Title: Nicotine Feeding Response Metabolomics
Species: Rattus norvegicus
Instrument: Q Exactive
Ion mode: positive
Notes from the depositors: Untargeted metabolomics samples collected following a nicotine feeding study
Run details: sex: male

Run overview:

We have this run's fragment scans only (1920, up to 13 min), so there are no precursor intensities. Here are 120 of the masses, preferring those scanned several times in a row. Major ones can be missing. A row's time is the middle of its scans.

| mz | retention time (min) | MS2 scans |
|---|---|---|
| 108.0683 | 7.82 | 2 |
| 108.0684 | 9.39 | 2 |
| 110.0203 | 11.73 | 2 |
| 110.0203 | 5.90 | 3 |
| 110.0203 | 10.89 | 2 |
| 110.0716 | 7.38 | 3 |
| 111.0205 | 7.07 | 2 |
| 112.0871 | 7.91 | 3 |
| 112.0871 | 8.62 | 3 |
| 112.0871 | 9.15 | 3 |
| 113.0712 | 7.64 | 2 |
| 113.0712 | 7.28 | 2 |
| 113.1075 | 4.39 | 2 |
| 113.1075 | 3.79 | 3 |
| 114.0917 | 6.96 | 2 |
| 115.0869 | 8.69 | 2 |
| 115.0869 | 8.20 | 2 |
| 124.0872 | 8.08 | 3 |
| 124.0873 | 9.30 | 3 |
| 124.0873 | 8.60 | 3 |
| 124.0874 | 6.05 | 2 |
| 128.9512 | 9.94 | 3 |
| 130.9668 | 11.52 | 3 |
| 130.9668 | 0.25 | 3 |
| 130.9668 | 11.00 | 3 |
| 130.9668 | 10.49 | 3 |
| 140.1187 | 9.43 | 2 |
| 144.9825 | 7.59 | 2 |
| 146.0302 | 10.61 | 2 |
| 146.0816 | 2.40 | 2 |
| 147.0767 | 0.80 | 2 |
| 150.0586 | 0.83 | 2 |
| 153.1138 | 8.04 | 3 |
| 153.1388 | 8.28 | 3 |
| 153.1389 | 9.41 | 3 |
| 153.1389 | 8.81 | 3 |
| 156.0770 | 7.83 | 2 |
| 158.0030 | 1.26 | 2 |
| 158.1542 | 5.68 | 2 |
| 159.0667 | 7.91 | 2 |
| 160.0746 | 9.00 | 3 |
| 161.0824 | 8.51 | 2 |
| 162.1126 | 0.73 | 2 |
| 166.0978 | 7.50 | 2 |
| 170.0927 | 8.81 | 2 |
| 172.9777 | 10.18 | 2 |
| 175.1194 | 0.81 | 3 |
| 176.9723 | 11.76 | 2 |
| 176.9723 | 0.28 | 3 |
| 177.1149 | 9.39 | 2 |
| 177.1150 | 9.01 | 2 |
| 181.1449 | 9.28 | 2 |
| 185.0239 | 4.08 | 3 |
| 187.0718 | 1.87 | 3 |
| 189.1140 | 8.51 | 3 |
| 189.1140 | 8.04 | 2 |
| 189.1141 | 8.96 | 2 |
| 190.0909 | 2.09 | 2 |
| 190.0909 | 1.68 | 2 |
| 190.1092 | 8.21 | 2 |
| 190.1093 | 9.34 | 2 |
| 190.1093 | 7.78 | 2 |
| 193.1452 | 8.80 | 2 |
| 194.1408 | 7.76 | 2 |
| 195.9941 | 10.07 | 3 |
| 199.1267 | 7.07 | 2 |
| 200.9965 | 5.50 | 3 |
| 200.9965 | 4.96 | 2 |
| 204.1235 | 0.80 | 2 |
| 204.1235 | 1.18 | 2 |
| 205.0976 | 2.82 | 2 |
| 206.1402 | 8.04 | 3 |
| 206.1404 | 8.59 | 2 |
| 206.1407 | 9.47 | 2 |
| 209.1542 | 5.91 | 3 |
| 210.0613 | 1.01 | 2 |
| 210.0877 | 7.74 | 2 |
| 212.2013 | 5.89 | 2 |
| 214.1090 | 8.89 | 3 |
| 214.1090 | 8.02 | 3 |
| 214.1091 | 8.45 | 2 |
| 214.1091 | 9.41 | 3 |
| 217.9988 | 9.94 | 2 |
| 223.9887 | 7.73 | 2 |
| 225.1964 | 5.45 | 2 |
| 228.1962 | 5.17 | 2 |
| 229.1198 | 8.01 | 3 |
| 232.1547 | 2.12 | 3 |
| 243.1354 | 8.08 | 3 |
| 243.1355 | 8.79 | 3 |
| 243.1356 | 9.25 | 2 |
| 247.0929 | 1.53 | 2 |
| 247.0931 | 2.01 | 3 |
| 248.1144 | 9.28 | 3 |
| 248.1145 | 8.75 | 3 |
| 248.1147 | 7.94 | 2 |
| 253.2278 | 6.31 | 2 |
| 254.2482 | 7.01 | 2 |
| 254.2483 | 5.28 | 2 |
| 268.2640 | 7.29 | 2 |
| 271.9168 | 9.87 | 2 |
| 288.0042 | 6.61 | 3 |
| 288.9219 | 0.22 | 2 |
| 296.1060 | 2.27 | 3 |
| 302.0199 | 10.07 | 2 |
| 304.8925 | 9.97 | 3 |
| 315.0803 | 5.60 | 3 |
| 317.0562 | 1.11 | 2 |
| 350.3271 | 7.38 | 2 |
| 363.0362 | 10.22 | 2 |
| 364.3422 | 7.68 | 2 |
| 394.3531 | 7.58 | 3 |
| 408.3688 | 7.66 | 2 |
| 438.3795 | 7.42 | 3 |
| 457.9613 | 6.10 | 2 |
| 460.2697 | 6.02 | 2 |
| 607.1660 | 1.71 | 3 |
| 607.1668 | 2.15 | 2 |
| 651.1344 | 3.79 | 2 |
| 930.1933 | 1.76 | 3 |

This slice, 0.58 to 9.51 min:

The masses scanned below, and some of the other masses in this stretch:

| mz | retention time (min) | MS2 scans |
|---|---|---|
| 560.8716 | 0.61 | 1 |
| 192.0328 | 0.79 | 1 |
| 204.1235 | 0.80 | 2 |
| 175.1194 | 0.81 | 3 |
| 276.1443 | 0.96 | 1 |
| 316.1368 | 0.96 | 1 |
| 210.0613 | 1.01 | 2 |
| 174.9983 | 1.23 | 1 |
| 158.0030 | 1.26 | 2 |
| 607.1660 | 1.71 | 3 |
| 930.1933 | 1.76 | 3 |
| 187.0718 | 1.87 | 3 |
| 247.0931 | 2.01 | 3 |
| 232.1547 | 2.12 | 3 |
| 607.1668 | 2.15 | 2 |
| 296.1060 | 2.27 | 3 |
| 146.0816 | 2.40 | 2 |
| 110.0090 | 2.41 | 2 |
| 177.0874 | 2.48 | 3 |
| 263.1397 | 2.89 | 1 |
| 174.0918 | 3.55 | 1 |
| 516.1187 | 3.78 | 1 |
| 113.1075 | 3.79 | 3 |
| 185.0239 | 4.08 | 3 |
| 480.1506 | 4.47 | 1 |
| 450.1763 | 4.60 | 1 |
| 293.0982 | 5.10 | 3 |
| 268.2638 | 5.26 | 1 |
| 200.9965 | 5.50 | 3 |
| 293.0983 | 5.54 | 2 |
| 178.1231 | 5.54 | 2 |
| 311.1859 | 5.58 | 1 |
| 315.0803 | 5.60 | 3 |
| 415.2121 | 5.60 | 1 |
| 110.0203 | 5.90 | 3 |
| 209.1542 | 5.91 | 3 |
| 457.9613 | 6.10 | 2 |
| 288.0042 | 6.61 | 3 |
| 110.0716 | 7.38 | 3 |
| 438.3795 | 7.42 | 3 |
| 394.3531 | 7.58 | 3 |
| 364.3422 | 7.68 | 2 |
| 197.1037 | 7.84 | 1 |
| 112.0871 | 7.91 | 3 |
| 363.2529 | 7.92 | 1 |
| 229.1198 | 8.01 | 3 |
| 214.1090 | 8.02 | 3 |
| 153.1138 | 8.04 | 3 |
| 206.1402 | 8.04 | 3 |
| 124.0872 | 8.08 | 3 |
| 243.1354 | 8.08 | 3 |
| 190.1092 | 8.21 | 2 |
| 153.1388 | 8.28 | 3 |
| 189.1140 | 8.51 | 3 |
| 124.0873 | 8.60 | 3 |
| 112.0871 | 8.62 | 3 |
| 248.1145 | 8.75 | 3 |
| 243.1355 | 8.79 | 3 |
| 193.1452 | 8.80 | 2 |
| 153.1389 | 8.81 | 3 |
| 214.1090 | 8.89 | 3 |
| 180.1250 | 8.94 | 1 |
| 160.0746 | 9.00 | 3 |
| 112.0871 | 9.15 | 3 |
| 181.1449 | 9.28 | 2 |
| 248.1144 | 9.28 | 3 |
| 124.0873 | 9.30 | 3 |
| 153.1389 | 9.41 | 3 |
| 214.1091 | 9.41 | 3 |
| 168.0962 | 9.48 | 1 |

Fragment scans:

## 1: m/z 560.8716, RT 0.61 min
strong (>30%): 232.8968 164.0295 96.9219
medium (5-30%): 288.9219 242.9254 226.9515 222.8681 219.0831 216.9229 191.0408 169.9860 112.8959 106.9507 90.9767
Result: Likely inorganic or metal-containing ion. Estimated probability 0.80.

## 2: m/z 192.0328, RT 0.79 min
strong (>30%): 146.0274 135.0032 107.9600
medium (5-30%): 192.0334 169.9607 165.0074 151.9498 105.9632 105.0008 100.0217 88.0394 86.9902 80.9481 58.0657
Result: C6H10NO4S+; most likely C6H9NO4S as [M+H]+. No structure assigned.

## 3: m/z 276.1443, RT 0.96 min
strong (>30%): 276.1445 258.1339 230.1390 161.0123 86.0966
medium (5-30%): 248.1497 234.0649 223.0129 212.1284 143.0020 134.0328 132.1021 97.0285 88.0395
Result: Ion formula C12H22NO6+; adduct and structure open. Estimated probability 0.97. Likely class: Carboxylic acids and derivatives.
Annotated peaks: 86.0966: C5H12N+; 88.0395: C3H6NO2+; 97.0285: C5H5O2+; 132.1021: C6H14NO2+; 212.1284: C11H18NO3+; 230.1390: C11H20NO4+; 248.1497: C11H22NO5+; 258.1339: C12H20NO5+; 276.1445: precursor

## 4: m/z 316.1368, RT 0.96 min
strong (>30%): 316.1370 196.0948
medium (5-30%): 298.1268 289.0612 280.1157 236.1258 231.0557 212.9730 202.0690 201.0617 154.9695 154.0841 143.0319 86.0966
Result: C12H23NNaO7+; most likely C12H23NO7 as [M+Na]+. No structure assigned. Estimated probability 0.97. Likely class: Carboxylic acids and derivatives.
Annotated peaks: 86.0966: C5H12N+; 143.0319: C4H8NaO4+; 154.0841: C6H13NNaO2+; 196.0948: C8H15NNaO3+; 202.0690: C6H13NNaO5+; 236.1258: C11H19NNaO3+; 298.1268: C12H21NNaO6+; 316.1370: precursor
Possible structures for C12H23NO7 [M+Na]+ (probability): CC(C)CC(NC(C=O)C(O)C(O)C(O)CO)C(=O)O: 8%; CCC(C)C(NC(C=O)C(O)C(O)C(O)CO)C(=O)O (in silico): 7%; other: 85%

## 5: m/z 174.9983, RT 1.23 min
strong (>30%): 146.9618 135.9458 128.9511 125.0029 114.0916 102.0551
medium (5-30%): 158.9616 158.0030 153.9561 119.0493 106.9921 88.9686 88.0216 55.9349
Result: No formula scored well. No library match.

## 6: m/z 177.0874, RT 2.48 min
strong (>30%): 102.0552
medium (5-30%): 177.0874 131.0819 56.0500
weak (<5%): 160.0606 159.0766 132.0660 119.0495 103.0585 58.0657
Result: [M+H]+ of C6H12N2O4, probably Ethylenediaminediacetic acid, O=C(O)CNCCNCC(=O)O. Estimated probability 0.72. Likely class: Carboxylic acids and derivatives.
Annotated peaks: 56.0500: C3H6N+; 102.0552: C4H8NO2+ from *CCNCC(=O)O; 131.0819: C5H11N2O2+; 159.0766: C6H11N2O3+; 160.0606: C6H10NO4+; 177.0874: precursor
Possible structures for C6H12N2O4 [M+H]+ (probability): Ethylenediaminediacetic acid, O=C(O)CNCCNCC(=O)O: 72%; 2-[2-aminoethyl(carboxymethyl)amino]acetic acid, NCCN(CC(=O)O)CC(=O)O: 11%; other: 17%

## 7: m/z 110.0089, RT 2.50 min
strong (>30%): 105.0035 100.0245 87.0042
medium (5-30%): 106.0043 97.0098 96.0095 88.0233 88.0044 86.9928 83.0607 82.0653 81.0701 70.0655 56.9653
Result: Probably not a sample metabolite as such: magnesium adduct ion, MgC3H4NO2+. Estimated probability 0.96.

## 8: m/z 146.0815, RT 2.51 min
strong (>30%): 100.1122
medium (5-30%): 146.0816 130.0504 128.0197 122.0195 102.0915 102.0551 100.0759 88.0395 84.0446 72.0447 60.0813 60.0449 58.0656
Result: Best ion formula, uncertain: C6H12NO3+. Estimated probability 0.81.
Annotated peaks: 58.0656: C3H8N+; 60.0449: C2H6NO+; 60.0813: C3H10N+; 72.0447: C3H6NO+; 84.0446: C4H6NO+; 88.0395: C3H6NO2+; 100.0759: C5H10NO+; 102.0551: C4H8NO2+; 102.0915: C5H12NO+; 130.0504: C5H8NO3+; 146.0816: precursor

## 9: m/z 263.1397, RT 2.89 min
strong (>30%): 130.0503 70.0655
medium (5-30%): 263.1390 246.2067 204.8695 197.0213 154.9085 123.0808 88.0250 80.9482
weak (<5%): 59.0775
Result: Best ion formula, uncertain: C14H19N2O3+. Estimated probability 0.61.
Annotated peaks: 70.0655: C4H8N+; 123.0808: C8H11O+; 130.0503: C5H8NO3+; 263.1390: precursor
Possible structures for C14H18N2O3 [M+H]+ (probability): Prolylyphenylalanine, O=C(O)C(Cc1ccccc1)NC(=O)C1CCCN1: 23%; other: 77%

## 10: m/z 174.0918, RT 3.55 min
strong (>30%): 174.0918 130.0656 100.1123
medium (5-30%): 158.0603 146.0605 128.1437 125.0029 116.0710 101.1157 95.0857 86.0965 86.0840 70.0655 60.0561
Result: Best ion formula, uncertain: C11H12NO+. Estimated probability 0.76.
Annotated peaks: 70.0655: C4H8N+; 130.0656: C9H8N+; 146.0605: C9H8NO+; 158.0603: C10H8NO+; 174.0918: precursor

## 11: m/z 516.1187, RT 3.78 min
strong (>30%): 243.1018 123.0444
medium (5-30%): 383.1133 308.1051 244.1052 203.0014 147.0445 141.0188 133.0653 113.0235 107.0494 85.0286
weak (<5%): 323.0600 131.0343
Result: C21H26NO12S+; most likely C21H22O12S as [M+NH4]+. No structure assigned. Estimated probability 0.93.
Annotated peaks: 85.0286: C4H5O2+; 107.0494: C7H7O+; 113.0235: C5H5O3+; 123.0444: C7H7O2+; 131.0343: C5H7O4+; 133.0653: C9H9O+; 141.0188: C6H5O4+; 147.0445: C9H7O2+; 203.0014: C7H7O5S+; 243.1018: C15H15O3+; 323.0600: C15H15O6S+

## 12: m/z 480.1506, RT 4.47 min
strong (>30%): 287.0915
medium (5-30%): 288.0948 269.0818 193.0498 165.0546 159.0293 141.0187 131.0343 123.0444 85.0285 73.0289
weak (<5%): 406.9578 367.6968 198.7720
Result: C22H26NO11+; most likely C22H22O11 as [M+NH4]+. No structure assigned. Estimated probability 0.81.
Annotated peaks: 73.0289: C3H5O2+; 85.0285: C4H5O2+; 123.0444: C7H7O2+; 131.0343: C5H7O4+; 141.0187: C6H5O4+; 159.0293: C6H7O5+; 165.0546: C9H9O3+; 193.0498: C10H9O4+; 269.0818: C16H13O4+; 287.0915: C16H15O5+

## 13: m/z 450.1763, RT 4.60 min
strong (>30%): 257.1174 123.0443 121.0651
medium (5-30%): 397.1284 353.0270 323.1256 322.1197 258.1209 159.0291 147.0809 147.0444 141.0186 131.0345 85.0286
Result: C22H28NO9+; most likely C22H24O9 as [M+NH4]+. No structure assigned. Estimated probability 0.94.
Annotated peaks: 85.0286: C4H5O2+; 121.0651: C8H9O+; 123.0443: C7H7O2+; 131.0345: C5H7O4+; 141.0186: C6H5O4+; 147.0444: C9H7O2+; 147.0809: C10H11O+; 159.0291: C6H7O5+; 257.1174: C16H17O3+; 322.1197: C20H18O4+•; 397.1284: C22H21O7+

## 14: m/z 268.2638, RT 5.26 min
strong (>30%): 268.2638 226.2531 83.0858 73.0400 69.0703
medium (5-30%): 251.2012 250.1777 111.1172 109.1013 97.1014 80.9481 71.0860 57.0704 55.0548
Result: Ion formula C17H34NO+; adduct and structure open. Estimated probability 1.00.
Annotated peaks: 55.0548: C4H7+; 57.0704: C4H9+; 69.0703: C5H9+; 71.0860: C5H11+; 83.0858: C6H11+; 97.1014: C7H13+; 109.1013: C8H13+; 111.1172: C8H15+; 226.2531: C15H32N+; 268.2638: precursor
Possible structures for C17H33NO [M+H]+ (probability): N-[(E)-pentadec-2-enyl]acetamide, CCCCCCCCCCCCC=CCNC(C)=O: 12%; other: 88%

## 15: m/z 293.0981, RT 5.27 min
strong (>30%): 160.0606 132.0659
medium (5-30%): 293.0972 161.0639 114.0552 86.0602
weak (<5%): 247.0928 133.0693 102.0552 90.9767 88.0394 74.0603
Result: Putatively EDTA (C10H16N2O8, [M+H]+): C(C(=O)O)N(CCN(CC(=O)O)CC(=O)O)CC(=O)O. Compound class: Organic acids and derivatives > Carboxylic acids and derivatives.
Annotated peaks: 74.0603: C3H8NO+; 86.0602: C4H8NO+; 88.0394: C3H6NO2+; 102.0552: C4H8NO2+; 114.0552: C5H8NO2+; 132.0659: C5H10NO3+; 160.0606: C6H10NO4+ from *CCN(CC(=O)O)CC(=O)O; 247.0928: C9H15N2O6+; 293.0972: precursor

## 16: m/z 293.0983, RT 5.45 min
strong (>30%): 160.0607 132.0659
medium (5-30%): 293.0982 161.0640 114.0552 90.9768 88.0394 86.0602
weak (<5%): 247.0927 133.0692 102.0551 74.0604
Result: Neutral formula C10H16N2O8 ([M+H]+); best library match EDTA, SMILES O=C(O)CN(CCN(CC(=O)O)CC(=O)O)CC(=O)O. (Organic acids and derivatives > Carboxylic acids and derivatives).
Annotated peaks: 74.0604: C3H8NO+; 86.0602: C4H8NO+; 88.0394: C3H6NO2+; 102.0551: C4H8NO2+; 114.0552: C5H8NO2+; 132.0659: C5H10NO3+; 160.0607: C6H10NO4+ from *CCN(CC(=O)O)CC(=O)O; 247.0927: C9H15N2O6+; 293.0982: precursor

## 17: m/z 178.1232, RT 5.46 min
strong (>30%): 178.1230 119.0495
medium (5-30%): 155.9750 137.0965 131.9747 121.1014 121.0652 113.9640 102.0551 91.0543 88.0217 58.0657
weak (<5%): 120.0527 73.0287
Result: Ion formula C11H16NO+; adduct and structure open. Estimated probability 1.00.
Annotated peaks: 58.0657: C3H8N+; 91.0543: C7H7+; 119.0495: C8H7O+; 121.0652: C8H9O+; 121.1014: C9H13+; 137.0965: C9H13O+; 178.1230: precursor
Possible structures for C11H16NO [M]+ (probability): trimethyl(phenacyl)azanium, C[N+](C)(C)CC(=O)c1ccccc1: 26%; (2-formylphenyl)methyl-trimethylazanium, C[N+](C)(C)Cc1ccccc1C=O: 20%; (3-formylphenyl)methyl-trimethylazanium, C[N+](C)(C)Cc1cccc(C=O)c1: 13%; [(E)-2-(4-hydroxyphenyl)ethenyl]-trimethylazanium, C[N+](C)(C)C=Cc1ccc(O)cc1: 12%; (4-formylphenyl)methyl-trimethylazanium, C[N+](C)(C)Cc1ccc(C=O)cc1: 5%; other: 24%

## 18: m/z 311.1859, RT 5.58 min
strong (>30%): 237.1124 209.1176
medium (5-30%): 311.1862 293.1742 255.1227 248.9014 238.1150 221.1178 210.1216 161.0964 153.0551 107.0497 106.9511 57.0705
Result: Best ion formula, uncertain: C17H27O5+. Estimated probability 0.83.
Annotated peaks: 57.0705: C4H9+; 107.0497: C7H7O+; 153.0551: C8H9O3+; 161.0964: C11H13O+; 209.1176: C12H17O3+; 221.1178: C13H17O3+; 237.1124: C13H17O4+; 255.1227: C13H19O5+; 293.1742: C17H25O4+; 311.1862: precursor

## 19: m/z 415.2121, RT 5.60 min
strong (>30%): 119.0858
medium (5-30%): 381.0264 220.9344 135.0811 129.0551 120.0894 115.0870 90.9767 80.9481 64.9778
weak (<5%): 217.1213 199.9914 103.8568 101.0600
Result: Ion formula C24H31O6+; adduct and structure open. Estimated probability 0.95.
Annotated peaks: 101.0600: C5H9O2+; 119.0858: C9H11+; 129.0551: C6H9O3+; 135.0811: C9H11O+
Possible structures for C24H30O6 [M+H]+ (probability): Austinoneol, C=C1C2(C)CC3=C(C)C4(C=CC(=O)OC4(C)C)CCC3(C)C1(C(=O)OC)C(=O)C2O: 13%; other: 87%

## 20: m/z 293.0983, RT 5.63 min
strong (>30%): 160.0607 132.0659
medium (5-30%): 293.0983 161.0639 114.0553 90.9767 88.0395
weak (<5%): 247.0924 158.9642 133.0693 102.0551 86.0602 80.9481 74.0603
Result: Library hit: EDTA; C10H16N2O8; [M+H]+; O=C(O)CN(CCN(CC(=O)O)CC(=O)O)CC(=O)O. Class: Organic acids and derivatives > Carboxylic acids and derivatives.
Annotated peaks: 74.0603: C3H8NO+; 86.0602: C4H8NO+; 88.0395: C3H6NO2+; 102.0551: C4H8NO2+; 114.0553: C5H8NO2+; 132.0659: C5H10NO3+; 160.0607: C6H10NO4+ from *CCN(CC(=O)O)CC(=O)O; 247.0924: C9H15N2O6+; 293.0983: precursor

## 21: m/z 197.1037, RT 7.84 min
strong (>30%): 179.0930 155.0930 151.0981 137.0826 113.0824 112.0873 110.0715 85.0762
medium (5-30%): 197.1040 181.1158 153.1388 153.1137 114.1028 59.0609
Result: C8H13N4O2+; most likely C8H12N4O2 as [M+H]+. No structure assigned. Estimated probability 0.85.
Annotated peaks: 59.0609: C2H7N2+; 85.0762: C4H9N2+; 110.0715: C5H8N3+; 112.0873: C5H10N3+; 113.0824: C4H9N4+; 114.1028: C5H12N3+; 137.0826: C6H9N4+; 151.0981: C7H11N4+; 153.1137: C7H13N4+; 155.0930: C6H11N4O+; 179.0930: C8H11N4O+; 197.1040: precursor

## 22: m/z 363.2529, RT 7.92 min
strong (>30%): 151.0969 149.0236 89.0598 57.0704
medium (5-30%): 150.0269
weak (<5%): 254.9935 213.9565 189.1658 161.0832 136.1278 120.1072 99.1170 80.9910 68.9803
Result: C22H35O4+; most likely C22H34O4 as [M+H]+. No structure assigned. Estimated probability 0.95. Likely class: Benzene and substituted derivatives.
Annotated peaks: 57.0704: C4H9+; 99.1170: C7H15+; 149.0236: C8H5O3+; 151.0969: C6H15O4+
Possible structures for C22H34O4 [M+H]+ (probability): Diisoheptyl phthalate, CC(C)CCCCOC(=O)c1ccccc1C(=O)OCCCCC(C)C: 25%; Diheptyl phthalate, CCCCCCCOC(=O)c1ccccc1C(=O)OCCCCCCC: 10%; bis(2-ethylpentyl) benzene-1,2-dicarboxylate, CCCC(CC)COC(=O)c1ccccc1C(=O)OCC(CC)CCC: 3%; bis(2,4-dimethylpentan-3-yl) benzene-1,2-dicarboxylate, CC(C)C(OC(=O)c1ccccc1C(=O)OC(C(C)C)C(C)C)C(C)C: 3%; bis(3-ethylpentan-3-yl) benzene-1,2-dicarboxylate, CCC(CC)(CC)OC(=O)c1ccccc1C(=O)OC(CC)(CC)CC: 3%; other: 56%

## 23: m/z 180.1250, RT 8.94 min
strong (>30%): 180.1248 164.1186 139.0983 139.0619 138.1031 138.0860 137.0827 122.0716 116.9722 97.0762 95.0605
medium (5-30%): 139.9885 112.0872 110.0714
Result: Best ion formula, uncertain: C8H14N5+. Estimated probability 0.58.
Annotated peaks: 95.0605: C5H7N2+; 97.0762: C5H9N2+; 110.0714: C5H8N3+; 112.0872: C5H10N3+; 122.0716: C6H8N3+; 137.0827: C6H9N4+; 138.1031: C7H12N3+; 139.0983: C6H11N4+; 180.1248: precursor

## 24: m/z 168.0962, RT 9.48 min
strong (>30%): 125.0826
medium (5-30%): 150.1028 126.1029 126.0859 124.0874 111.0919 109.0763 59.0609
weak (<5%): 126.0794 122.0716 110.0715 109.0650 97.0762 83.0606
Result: C7H11N4O+; most likely C7H10N4O as [M+H]+. No structure assigned. Estimated probability 0.89. Likely class: Organonitrogen compounds. What was isolated is the M+1 isotope of that ion.

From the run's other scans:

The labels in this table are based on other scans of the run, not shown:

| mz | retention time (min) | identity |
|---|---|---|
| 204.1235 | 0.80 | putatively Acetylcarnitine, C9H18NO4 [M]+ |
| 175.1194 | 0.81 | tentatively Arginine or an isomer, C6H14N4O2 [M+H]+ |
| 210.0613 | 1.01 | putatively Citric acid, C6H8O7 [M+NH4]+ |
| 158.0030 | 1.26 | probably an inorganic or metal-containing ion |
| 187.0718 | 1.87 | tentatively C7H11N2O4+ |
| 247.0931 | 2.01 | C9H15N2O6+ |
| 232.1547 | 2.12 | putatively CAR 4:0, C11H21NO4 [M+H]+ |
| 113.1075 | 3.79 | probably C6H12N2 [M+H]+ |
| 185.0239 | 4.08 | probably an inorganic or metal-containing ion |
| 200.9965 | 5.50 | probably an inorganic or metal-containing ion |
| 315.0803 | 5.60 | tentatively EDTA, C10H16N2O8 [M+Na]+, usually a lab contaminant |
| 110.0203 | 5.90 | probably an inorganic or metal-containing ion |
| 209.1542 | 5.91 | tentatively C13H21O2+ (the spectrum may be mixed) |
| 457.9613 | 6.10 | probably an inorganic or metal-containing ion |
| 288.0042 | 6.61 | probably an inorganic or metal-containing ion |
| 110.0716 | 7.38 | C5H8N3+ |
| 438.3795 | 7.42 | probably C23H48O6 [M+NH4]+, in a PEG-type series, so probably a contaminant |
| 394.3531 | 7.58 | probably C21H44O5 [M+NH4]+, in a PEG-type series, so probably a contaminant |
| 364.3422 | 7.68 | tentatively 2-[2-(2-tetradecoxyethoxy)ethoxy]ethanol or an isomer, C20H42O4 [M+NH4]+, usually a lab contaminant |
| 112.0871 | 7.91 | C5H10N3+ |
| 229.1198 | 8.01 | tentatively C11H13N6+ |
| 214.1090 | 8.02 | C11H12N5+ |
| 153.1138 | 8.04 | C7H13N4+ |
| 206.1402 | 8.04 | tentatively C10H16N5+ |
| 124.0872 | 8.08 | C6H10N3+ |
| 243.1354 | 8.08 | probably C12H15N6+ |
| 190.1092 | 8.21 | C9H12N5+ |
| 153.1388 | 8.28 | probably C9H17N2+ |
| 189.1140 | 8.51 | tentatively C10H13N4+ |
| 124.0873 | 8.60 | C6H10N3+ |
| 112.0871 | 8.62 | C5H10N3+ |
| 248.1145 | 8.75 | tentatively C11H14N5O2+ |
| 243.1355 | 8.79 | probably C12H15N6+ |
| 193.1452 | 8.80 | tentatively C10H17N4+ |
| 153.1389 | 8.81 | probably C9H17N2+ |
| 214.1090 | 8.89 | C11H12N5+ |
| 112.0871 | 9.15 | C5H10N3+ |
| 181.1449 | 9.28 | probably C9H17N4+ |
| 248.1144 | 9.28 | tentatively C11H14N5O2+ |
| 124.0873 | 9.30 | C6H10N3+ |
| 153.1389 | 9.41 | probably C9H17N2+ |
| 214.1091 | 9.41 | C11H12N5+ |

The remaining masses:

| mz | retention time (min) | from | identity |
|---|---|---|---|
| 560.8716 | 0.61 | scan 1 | probably an inorganic or metal-containing ion |
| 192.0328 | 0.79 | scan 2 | probably C6H9NO4S [M+H]+ |
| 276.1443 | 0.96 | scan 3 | C12H22NO6+ |
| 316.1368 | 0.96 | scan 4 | probably C12H23NO7 [M+Na]+ |
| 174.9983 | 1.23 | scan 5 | unknown |
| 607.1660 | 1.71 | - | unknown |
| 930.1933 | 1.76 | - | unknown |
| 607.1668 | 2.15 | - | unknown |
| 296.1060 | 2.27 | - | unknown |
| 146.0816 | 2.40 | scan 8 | tentatively C6H12NO3+ |
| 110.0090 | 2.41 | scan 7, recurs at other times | probably a magnesium adduct ion (perhaps background, or a peak's tail) |
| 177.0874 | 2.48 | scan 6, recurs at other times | likely Ethylenediaminediacetic acid, C6H12N2O4 [M+H]+ (perhaps background, or a peak's tail) |
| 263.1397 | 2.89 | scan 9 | tentatively C14H19N2O3+ |
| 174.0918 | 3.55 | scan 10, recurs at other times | tentatively C11H12NO+ (perhaps background, or a peak's tail) |
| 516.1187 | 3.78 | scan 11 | probably C21H22O12S [M+NH4]+ |
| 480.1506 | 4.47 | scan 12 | probably C22H22O11 [M+NH4]+ |
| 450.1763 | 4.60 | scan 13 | probably C22H24O9 [M+NH4]+ |
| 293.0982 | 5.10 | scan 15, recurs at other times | putatively EDTA, C10H16N2O8 [M+H]+, usually a lab contaminant (perhaps background, or a peak's tail) |
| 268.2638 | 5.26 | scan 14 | C17H34NO+ |
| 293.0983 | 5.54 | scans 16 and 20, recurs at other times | putatively EDTA, C10H16N2O8 [M+H]+, usually a lab contaminant (perhaps background, or a peak's tail) |
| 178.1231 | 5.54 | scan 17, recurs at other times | C11H16NO+ (perhaps background, or a peak's tail) |
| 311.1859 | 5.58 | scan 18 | tentatively C17H27O5+ |
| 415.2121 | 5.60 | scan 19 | C24H31O6+ |
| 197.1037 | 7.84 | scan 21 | probably C8H12N4O2 [M+H]+ |
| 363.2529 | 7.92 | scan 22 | probably C22H34O4 [M+H]+ |
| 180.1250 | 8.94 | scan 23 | tentatively C8H14N5+ |
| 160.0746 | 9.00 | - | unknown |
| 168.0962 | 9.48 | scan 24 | perhaps an isotope peak of C7H11N4O+ |